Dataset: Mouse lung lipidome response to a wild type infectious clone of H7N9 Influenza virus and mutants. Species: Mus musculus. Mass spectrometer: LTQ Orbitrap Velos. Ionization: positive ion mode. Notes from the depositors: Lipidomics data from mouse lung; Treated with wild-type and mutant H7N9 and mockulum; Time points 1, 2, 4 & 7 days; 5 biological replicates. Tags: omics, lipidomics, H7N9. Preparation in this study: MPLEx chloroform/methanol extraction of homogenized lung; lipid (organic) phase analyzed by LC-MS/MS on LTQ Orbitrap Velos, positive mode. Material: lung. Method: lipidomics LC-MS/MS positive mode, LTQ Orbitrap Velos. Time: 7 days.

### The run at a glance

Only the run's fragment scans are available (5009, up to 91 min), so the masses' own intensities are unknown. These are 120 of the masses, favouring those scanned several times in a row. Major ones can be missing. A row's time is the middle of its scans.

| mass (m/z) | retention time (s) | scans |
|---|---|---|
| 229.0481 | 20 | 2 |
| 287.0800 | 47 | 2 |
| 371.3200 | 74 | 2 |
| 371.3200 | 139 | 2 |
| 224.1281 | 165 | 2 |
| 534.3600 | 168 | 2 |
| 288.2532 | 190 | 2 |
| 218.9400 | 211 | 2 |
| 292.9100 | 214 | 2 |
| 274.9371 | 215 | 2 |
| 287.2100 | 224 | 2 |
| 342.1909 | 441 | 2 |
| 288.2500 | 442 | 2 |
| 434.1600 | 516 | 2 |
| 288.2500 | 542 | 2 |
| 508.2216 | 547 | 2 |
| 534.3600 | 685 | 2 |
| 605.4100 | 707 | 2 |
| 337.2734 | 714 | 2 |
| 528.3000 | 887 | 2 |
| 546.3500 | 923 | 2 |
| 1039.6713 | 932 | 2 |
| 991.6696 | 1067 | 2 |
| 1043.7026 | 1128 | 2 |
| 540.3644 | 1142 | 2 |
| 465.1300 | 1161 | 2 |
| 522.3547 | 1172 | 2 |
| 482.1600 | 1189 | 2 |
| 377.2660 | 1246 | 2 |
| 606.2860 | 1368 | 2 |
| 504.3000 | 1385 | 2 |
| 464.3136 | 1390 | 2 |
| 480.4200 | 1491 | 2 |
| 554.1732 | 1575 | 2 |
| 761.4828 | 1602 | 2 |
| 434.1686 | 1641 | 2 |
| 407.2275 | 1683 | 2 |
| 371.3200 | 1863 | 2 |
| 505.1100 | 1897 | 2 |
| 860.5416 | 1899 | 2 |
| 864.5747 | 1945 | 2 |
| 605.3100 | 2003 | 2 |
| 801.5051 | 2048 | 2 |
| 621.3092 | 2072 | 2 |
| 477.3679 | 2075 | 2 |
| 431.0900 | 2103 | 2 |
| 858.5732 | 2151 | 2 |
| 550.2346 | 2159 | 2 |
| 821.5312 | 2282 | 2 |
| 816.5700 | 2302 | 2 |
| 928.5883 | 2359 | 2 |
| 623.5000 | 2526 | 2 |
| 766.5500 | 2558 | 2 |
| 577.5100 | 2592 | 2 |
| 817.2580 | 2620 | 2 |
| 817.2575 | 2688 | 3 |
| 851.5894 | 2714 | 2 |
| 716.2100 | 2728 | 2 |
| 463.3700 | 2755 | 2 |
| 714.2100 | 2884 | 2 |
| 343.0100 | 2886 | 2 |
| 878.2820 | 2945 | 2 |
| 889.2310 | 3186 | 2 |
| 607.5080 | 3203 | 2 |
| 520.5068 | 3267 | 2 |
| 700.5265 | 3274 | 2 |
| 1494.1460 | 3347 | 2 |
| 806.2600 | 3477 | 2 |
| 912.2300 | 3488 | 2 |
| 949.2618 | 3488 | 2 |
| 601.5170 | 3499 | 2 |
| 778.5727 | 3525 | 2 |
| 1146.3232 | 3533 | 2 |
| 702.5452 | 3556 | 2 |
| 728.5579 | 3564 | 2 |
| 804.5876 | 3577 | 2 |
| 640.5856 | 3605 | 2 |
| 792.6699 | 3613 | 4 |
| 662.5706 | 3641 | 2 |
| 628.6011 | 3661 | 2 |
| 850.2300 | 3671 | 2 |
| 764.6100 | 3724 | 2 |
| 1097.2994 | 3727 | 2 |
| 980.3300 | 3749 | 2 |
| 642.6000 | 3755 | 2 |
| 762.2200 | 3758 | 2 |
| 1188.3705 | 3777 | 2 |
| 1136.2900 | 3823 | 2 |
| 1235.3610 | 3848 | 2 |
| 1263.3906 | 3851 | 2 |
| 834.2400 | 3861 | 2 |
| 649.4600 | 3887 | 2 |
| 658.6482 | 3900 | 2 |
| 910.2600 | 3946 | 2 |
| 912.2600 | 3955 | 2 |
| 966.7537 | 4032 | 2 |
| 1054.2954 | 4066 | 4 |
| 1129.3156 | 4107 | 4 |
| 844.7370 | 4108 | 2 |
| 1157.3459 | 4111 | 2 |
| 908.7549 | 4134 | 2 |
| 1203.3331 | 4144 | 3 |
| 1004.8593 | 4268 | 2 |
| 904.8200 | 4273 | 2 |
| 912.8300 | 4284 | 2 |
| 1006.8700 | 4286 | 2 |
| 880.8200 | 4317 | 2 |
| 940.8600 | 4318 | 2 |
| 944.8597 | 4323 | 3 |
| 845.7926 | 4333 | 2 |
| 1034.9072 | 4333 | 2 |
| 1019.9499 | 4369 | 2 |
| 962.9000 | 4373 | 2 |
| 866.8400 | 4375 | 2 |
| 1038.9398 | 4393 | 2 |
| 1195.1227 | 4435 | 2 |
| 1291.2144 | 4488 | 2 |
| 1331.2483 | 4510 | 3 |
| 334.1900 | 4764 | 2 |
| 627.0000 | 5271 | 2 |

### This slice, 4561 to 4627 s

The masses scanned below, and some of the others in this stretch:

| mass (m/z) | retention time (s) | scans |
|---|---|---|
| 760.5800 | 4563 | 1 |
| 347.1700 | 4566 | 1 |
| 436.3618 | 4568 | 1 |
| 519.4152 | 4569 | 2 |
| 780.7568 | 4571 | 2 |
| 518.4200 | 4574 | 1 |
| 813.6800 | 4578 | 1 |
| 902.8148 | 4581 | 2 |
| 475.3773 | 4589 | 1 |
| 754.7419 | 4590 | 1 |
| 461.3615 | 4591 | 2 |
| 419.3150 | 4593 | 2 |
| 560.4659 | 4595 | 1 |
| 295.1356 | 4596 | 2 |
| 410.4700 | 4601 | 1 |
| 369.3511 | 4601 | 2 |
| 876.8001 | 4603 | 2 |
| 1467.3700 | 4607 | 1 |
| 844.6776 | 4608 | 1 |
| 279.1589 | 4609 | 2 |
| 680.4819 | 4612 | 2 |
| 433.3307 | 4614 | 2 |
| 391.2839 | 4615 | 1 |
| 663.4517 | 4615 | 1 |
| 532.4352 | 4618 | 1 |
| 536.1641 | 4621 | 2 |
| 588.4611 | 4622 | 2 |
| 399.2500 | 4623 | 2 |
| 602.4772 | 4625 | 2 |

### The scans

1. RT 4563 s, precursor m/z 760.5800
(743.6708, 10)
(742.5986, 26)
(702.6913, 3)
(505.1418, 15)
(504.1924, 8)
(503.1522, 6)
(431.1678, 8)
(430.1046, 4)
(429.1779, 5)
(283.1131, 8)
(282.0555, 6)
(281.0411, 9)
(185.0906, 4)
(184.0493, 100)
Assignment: Best ion formula, uncertain: C42H83NO8P+. A better scan would help confirm this.
Fragment ions:
281.0411 = C9H14O8P+

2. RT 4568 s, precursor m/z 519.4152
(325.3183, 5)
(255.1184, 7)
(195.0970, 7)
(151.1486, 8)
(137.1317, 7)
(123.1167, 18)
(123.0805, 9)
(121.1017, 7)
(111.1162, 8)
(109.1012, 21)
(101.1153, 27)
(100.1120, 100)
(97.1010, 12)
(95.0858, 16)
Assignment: Ranked ion formulas (unconfirmed): C31H55N2O4+ 0.35. Fragments with one fitting formula: 151.1486 C11H19+, 123.1167 C9H15+, 123.0805 C8H11O+, 121.1017 C9H13+, 111.1162 C8H15+, 109.1012 C8H13+, 100.1120 C6H14N+, 97.1010 C7H13+, 95.0858 C7H11+.

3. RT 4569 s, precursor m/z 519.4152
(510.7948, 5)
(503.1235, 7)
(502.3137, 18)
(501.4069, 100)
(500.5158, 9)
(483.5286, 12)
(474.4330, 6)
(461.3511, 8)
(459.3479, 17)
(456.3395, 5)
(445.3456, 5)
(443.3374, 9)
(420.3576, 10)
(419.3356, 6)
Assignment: Best ion formula, uncertain: C31H55N2O4+.
Fragment ions:
501.4069 = C31H53N2O3+
459.3479 = C29H47O4+

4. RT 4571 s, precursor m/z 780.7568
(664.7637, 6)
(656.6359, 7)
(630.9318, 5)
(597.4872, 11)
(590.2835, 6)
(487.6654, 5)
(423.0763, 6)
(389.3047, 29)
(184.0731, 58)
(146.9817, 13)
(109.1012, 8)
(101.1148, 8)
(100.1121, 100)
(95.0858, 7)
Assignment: Fragments with one fitting formula: 109.1012 C8H13+, 100.1121 C6H14N+, 95.0858 C7H11+.

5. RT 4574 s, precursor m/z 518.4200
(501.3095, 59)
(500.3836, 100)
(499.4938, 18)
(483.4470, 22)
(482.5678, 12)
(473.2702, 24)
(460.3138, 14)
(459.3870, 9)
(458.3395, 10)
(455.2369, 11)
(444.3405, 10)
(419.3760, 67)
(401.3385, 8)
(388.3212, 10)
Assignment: Best ion formula, uncertain: C32H56NO4+.

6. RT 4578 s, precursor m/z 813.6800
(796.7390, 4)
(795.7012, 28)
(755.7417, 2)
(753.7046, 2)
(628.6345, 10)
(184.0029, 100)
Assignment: Best ion formula, uncertain: C47H94N2O6P+. A better scan would help confirm this.

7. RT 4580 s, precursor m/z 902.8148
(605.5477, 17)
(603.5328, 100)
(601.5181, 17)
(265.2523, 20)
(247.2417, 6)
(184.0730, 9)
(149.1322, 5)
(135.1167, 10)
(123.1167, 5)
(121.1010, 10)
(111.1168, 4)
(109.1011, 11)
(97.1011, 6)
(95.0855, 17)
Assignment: Level 3: TG 54:3 | C57H104O6 | [M+NH4]+. Only the total of carbons and double bonds is known.
Fragment ions:
605.5477 = C39H73O4+
603.5328 = C39H71O4+
601.5181 = C39H69O4+
265.2523 = C18H33O+
247.2417 = C18H31+
149.1322 = C11H17+
135.1167 = C10H15+
123.1167 = C9H15+
121.1010 = C9H13+
111.1168 = C8H15+
109.1011 = C8H13+
97.1011 = C7H13+
95.0855 = C7H11+

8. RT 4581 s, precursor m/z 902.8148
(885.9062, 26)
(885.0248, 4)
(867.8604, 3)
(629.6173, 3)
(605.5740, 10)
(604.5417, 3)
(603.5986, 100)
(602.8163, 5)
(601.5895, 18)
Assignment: Best ion formula, uncertain: C57H108NO6+. A better scan would help confirm this.

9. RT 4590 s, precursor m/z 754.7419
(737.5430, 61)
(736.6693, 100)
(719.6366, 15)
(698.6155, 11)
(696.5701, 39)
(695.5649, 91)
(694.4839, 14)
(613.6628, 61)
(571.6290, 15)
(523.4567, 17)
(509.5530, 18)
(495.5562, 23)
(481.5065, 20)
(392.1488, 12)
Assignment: Best ion formula, uncertain: C51H96NO2+.

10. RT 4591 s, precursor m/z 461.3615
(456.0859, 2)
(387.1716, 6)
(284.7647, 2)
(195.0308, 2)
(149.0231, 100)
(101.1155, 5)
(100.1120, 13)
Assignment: C29H49O4+; most likely C29H48O4 as [M+H]+. No structure assigned. Likely class: Benzene and substituted derivatives.
Fragment ions:
149.0231 = C8H5O3+
Chance of each structure for C29H48O4 [M+H]+:
1-O-decyl 2-O-undecyl benzene-1,2-dicarboxylate, CCCCCCCCCCCOC(=O)c1ccccc1C(=O)OCCCCCCCCCC 0.16
2-henicosoxycarbonylbenzoic acid, CCCCCCCCCCCCCCCCCCCCCOC(=O)c1ccccc1C(=O)O 0.10
2-O-heptan-2-yl 1-O-tetradecyl benzene-1,2-dicarboxylate, CCCCCCCCCCCCCCOC(=O)c1ccccc1C(=O)OC(C)CCCCC 0.03
other 0.71

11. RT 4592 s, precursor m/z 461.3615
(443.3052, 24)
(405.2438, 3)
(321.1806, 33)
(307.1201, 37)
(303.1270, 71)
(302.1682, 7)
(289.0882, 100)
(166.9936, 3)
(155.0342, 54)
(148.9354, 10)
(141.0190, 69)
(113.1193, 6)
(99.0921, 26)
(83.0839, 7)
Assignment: The ion is C29H49O4+. A better scan would help confirm this. Much of the strong signal is not assigned to this ion.

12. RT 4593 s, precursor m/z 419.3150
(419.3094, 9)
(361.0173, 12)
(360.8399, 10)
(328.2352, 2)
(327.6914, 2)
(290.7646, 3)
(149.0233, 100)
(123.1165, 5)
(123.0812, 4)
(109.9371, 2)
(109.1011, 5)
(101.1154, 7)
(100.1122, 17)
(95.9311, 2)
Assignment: C26H43O4+; most likely C26H42O4 as [M+H]+. No structure assigned. Likely class: Benzene and substituted derivatives.
Fragment ions:
149.0233 = C8H5O3+
123.1165 = C9H15+
109.1011 = C8H13+

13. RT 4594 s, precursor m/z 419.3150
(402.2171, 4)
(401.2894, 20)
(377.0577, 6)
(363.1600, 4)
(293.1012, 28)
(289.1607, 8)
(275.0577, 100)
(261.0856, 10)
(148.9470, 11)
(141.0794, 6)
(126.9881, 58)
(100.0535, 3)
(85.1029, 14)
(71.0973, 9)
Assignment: Best ion formula, uncertain: C26H43O4+. Much of the strong signal is not assigned to this ion.

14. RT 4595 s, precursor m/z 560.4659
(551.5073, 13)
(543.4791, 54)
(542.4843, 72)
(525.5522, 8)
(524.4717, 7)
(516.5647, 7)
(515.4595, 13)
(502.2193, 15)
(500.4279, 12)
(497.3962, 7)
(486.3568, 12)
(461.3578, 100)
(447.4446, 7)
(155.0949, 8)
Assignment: Best ion formula, uncertain: C35H62NO4+. A better scan would help confirm this. Much of the strong signal is not assigned to this ion.

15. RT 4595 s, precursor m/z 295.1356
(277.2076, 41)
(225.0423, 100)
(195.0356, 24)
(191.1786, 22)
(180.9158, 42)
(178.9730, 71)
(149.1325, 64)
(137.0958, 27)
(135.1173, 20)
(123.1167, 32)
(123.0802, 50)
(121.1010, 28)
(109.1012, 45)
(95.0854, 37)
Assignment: Fragments with one fitting formula: 149.1325 C11H17+, 135.1173 C10H15+, 123.1167 C9H15+, 121.1010 C9H13+, 109.1012 C8H13+, 95.0854 C7H11+.

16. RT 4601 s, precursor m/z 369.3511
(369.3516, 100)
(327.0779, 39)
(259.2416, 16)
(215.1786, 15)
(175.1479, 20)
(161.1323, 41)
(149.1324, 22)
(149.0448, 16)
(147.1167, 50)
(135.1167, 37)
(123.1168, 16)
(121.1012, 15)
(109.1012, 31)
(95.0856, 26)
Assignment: Tentatively Cholesterol, CC(C)CCCC(C)C1CCC2C3CC=C4CC(O)CCC4(C)C3CCC12C or a related isomer (C27H46O, [M+H-H2O]+). Likely class: Steroids and steroid derivatives.
Fragment ions:
369.3516 = C27H45+ (precursor)
259.2416 = C19H31+
215.1786 = C16H23+
175.1479 = C13H19+
161.1323 = C12H17+
149.1324 = C11H17+
147.1167 = C11H15+
135.1167 = C10H15+
123.1168 = C9H15+
121.1012 = C9H13+
109.1012 = C8H13+
95.0856 = C7H11+
Chance of each structure for C27H46O [M+H-H2O]+:
Cholesterol, CC(C)CCCC(C)C1CCC2C3CC=C4CC(O)CCC4(C)C3CCC12C 0.30
other 0.70

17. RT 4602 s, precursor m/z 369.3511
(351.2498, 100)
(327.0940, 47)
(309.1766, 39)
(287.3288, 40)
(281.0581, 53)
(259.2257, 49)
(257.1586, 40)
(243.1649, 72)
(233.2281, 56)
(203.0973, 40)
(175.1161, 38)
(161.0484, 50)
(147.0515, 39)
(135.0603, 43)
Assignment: The ion is C27H45+. A better scan would help confirm this. Much of the strong signal is not assigned to this ion.

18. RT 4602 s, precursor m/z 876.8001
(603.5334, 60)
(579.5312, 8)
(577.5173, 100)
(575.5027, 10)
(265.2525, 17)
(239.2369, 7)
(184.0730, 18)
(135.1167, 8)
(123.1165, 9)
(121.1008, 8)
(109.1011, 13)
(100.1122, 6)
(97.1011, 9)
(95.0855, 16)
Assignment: [M+NH4]+ of TG 52:2, C55H102O6 (rule-based lipid annotation).
Fragment ions:
603.5334 = C39H71O4+
577.5173 = C37H69O4+
575.5027 = C37H67O4+
265.2525 = C18H33O+
239.2369 = C16H31O+
135.1167 = C10H15+
123.1165 = C9H15+
121.1008 = C9H13+
109.1011 = C8H13+
100.1122 = C6H14N+
97.1011 = C7H13+
95.0855 = C7H11+

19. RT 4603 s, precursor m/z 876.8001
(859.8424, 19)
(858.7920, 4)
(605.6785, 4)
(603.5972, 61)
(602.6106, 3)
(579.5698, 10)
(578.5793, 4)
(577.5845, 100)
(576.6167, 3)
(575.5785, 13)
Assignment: The ion is C55H106NO6+. A better scan would help confirm this.

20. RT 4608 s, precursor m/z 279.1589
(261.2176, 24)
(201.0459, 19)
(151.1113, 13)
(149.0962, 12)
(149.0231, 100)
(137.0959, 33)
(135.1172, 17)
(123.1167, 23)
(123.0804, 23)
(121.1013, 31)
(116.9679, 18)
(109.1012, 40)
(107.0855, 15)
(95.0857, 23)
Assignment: C16H23O4+; most likely C16H22O4 as [M+H]+. No structure assigned. Likely class: Benzene and substituted derivatives.
Fragment ions:
151.1113 = C10H15O+
149.0962 = C10H13O+
149.0231 = C8H5O3+
137.0959 = C9H13O+
135.1172 = C10H15+
123.1167 = C9H15+
123.0804 = C8H11O+
121.1013 = C9H13+
109.1012 = C8H13+
107.0855 = C8H11+
95.0857 = C7H11+
Chance of each structure for C16H22O4 [M+H]+:
Dibutyl phthalate, CCCCOC(=O)c1ccccc1C(=O)OCCCC 0.09
Diisobutyl phthalate, CC(C)COC(=O)c1ccccc1C(=O)OCC(C)C 0.03
other 0.88

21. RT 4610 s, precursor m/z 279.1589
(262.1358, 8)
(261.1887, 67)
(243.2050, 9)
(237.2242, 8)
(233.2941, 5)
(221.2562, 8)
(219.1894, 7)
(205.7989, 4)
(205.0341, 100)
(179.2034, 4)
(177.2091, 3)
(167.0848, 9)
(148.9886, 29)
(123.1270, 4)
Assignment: The ion is C16H23O4+. A better scan would help confirm this. Much of the strong signal is not assigned to this ion.

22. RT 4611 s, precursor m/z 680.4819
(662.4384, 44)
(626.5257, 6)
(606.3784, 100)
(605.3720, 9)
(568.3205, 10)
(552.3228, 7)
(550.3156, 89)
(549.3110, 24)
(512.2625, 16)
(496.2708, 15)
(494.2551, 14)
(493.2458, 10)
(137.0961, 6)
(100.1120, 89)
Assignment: Fragments with one fitting formula: 137.0961 C9H13O+, 100.1120 C6H14N+.

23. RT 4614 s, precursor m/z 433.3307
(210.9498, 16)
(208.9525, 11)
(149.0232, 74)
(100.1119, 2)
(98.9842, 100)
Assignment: Best ion formula, uncertain: C27H45O4+. Much of the strong signal is not assigned to this ion.

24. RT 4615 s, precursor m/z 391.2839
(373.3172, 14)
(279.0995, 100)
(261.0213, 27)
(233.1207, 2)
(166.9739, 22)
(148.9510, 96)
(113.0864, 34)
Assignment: Best ion formula, uncertain: C24H39O4+. A better scan would help confirm this. Much of the strong signal is not assigned to this ion.

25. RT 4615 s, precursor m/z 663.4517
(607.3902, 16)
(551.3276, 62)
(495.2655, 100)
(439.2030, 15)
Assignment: [M+H]+ of Tris(2,4-di-tert-butylphenyl)phosphate (C42H63O4P); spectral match. CC(C)(C)c1ccc(OP(=O)(Oc2ccc(C(C)(C)C)cc2C(C)(C)C)Oc2ccc(C(C)(C)C)cc2C(C)(C)C)c(C(C)(C)C)c1. Compound class: Organic acids and derivatives > Organic phosphoric acids and derivatives.
Fragment ions:
607.3902 = C38H56O4P+
551.3276 = C34H48O4P+
495.2655 = C30H40O4P+
439.2030 = C26H32O4P+

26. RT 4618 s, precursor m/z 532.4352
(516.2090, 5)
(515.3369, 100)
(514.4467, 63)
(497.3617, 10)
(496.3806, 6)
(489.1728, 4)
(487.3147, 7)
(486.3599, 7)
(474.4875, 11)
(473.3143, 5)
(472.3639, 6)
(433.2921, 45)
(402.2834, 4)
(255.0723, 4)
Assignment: Best ion formula, uncertain: C33H58NO4+. A better scan would help confirm this. Much of the strong signal is not assigned to this ion.

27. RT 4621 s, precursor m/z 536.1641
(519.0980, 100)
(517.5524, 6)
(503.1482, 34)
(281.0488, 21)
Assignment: Likely siloxane background ion. A better scan would help confirm this.

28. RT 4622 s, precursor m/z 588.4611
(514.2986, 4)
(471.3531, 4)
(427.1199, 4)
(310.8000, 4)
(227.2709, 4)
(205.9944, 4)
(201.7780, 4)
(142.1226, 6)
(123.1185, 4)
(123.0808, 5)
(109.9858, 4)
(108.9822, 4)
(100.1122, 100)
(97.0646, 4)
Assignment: Best ion formula, uncertain: C36H62NO5+. A better scan would help confirm this.
Fragment ions:
142.1226 = C8H16NO+
123.0808 = C8H11O+
100.1122 = C6H14N+

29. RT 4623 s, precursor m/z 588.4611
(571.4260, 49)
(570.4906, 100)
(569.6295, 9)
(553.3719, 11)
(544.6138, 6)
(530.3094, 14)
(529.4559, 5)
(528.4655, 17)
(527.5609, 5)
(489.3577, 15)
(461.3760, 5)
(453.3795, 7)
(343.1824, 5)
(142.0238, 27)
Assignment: Best ion formula, uncertain: C36H62NO5+. A better scan would help confirm this.

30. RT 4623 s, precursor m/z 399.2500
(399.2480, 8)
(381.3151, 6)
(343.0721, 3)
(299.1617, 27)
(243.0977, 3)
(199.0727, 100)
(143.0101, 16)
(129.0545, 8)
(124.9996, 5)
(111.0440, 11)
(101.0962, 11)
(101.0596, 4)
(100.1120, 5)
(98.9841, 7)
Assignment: Formula C18H39O7P, ion [M+H]+. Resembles Tri(butoxyethyl)phosphate (CCCCOCCOP(=O)(OCCOCCCC)OCCOCCCC) but not peak for peak; possibly an isomer. (Organic acids and derivatives / Organic phosphoric acids and derivatives).
Fragment ions:
399.2480 = C18H40O7P+ (precursor)
299.1617 = C12H28O6P+
199.0727 = C6H16O5P+
143.0101 = C2H8O5P+
124.9996 = C2H6O4P+
101.0962 = C6H13O+
98.9841 = H4O4P+

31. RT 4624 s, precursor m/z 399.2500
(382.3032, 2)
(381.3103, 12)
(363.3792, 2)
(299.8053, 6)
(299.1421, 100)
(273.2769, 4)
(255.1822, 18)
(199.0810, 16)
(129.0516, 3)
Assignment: The ion is C18H40O7P+. A better scan would help confirm this. Much of the strong signal is not assigned to this ion.

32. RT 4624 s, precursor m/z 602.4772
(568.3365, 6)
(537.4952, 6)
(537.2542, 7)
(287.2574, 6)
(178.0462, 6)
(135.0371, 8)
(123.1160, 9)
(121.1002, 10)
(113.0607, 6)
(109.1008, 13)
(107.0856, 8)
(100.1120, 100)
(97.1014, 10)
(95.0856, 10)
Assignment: The ion is C37H64NO5+.
Fragment ions:
287.2574 = C17H35O3+
123.1160 = C9H15+
121.1002 = C9H13+
113.0607 = C6H9O2+
109.1008 = C8H13+
107.0856 = C8H11+
100.1120 = C6H14N+
97.1014 = C7H13+
95.0856 = C7H11+
Chance of each structure for C37H63NO5 [M+H]+:
COC1CC23COCC(C)(C1OCC(C)(N)C(C)C)C2CCC1C3=CCC2(C)C(C(=O)O)C(C)(C(C)C(C)C)CCC12C 0.15
CCC(N)(CC)COC1C(OC)CC23COCC1(C)C2CCC1C3=CCC2(C)C(C(=O)O)C(C)(C(C)C(C)C)CCC12C 0.04
COC1CC2(C)COCC3(C4=CCC5(C)C(C(=O)O)C(C)(C(C)C(C)C)CCC5(C)C4CCC23)C1OCC(N)C(C)(C)C 0.04
COC1CC23COCC(C)(C1OCC(N)C(C)(C)C)C2CCC1C3=CCC2(C)C(C(=O)O)C(C)(C(C)C(C)C)CCC12C 0.03
COC1CC2(C)COCC3(C4=CCC5(C)C(C(=O)O)C(C)(C(C)C(C)C)CCC5(C)C4CCC23)C1OCC(C)(N)C(C)C 0.03
other 0.71

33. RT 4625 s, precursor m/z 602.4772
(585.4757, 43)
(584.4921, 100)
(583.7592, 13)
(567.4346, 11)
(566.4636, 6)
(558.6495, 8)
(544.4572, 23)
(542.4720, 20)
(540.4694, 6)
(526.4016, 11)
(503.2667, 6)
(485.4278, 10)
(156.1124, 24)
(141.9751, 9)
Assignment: Best ion formula, uncertain: C37H64NO5+. A better scan would help confirm this.

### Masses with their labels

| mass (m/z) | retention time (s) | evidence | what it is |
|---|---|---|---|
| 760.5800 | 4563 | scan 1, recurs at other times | tentatively C42H83NO8P+ (perhaps background, or a peak's tail) |
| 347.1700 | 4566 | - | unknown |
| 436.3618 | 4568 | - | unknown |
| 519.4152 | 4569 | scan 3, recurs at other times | tentatively C31H55N2O4+ (perhaps background, or a peak's tail) |
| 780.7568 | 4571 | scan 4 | unknown |
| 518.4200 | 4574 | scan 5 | tentatively C32H56NO4+ |
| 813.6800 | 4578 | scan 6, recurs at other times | tentatively C47H94N2O6P+ (perhaps background, or a peak's tail) |
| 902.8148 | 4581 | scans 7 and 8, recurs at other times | TG 54:3, C57H104O6 [M+NH4]+ (perhaps background, or a peak's tail) |
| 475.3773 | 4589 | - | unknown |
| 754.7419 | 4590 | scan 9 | tentatively C51H96NO2+ |
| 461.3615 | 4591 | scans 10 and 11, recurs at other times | probably C29H48O4 [M+H]+ (perhaps background, or a peak's tail) |
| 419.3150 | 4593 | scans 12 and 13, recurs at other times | probably C26H42O4 [M+H]+ (perhaps background, or a peak's tail) |
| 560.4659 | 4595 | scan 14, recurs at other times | tentatively C35H62NO4+ (the spectrum may be mixed) (perhaps background, or a peak's tail) |
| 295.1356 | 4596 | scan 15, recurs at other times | unknown (perhaps background, or a peak's tail) |
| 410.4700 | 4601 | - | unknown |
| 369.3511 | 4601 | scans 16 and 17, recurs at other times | tentatively Cholesterol or an isomer, C27H46O [M+H-H2O]+ (perhaps background, or a peak's tail) |
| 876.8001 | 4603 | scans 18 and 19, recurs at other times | TG 52:2, C55H102O6 [M+NH4]+ (perhaps background, or a peak's tail) |
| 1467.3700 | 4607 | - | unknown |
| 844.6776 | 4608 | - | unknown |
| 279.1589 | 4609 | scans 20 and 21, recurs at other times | probably C16H22O4 [M+H]+ (perhaps background, or a peak's tail) |
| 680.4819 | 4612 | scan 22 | unknown |
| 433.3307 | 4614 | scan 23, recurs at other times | tentatively C27H45O4+ (the spectrum may be mixed) (perhaps background, or a peak's tail) |
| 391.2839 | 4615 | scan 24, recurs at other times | tentatively C24H39O4+ (the spectrum may be mixed) (perhaps background, or a peak's tail) |
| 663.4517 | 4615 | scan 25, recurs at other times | putatively Tris(2,4-di-tert-butylphenyl)phosphate, C42H63O4P [M+H]+, usually a lab contaminant (perhaps background, or a peak's tail) |
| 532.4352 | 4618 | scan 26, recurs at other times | tentatively C33H58NO4+ (the spectrum may be mixed) (perhaps background, or a peak's tail) |
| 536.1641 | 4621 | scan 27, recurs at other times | probably a siloxane background ion (perhaps background, or a peak's tail) |
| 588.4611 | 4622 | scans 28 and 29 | tentatively C36H62NO5+ |
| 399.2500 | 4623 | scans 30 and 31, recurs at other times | tentatively Tri(butoxyethyl)phosphate or an isomer, C18H39O7P [M+H]+, usually a lab contaminant (perhaps background, or a peak's tail) |
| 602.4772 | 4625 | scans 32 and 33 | C37H64NO5+ |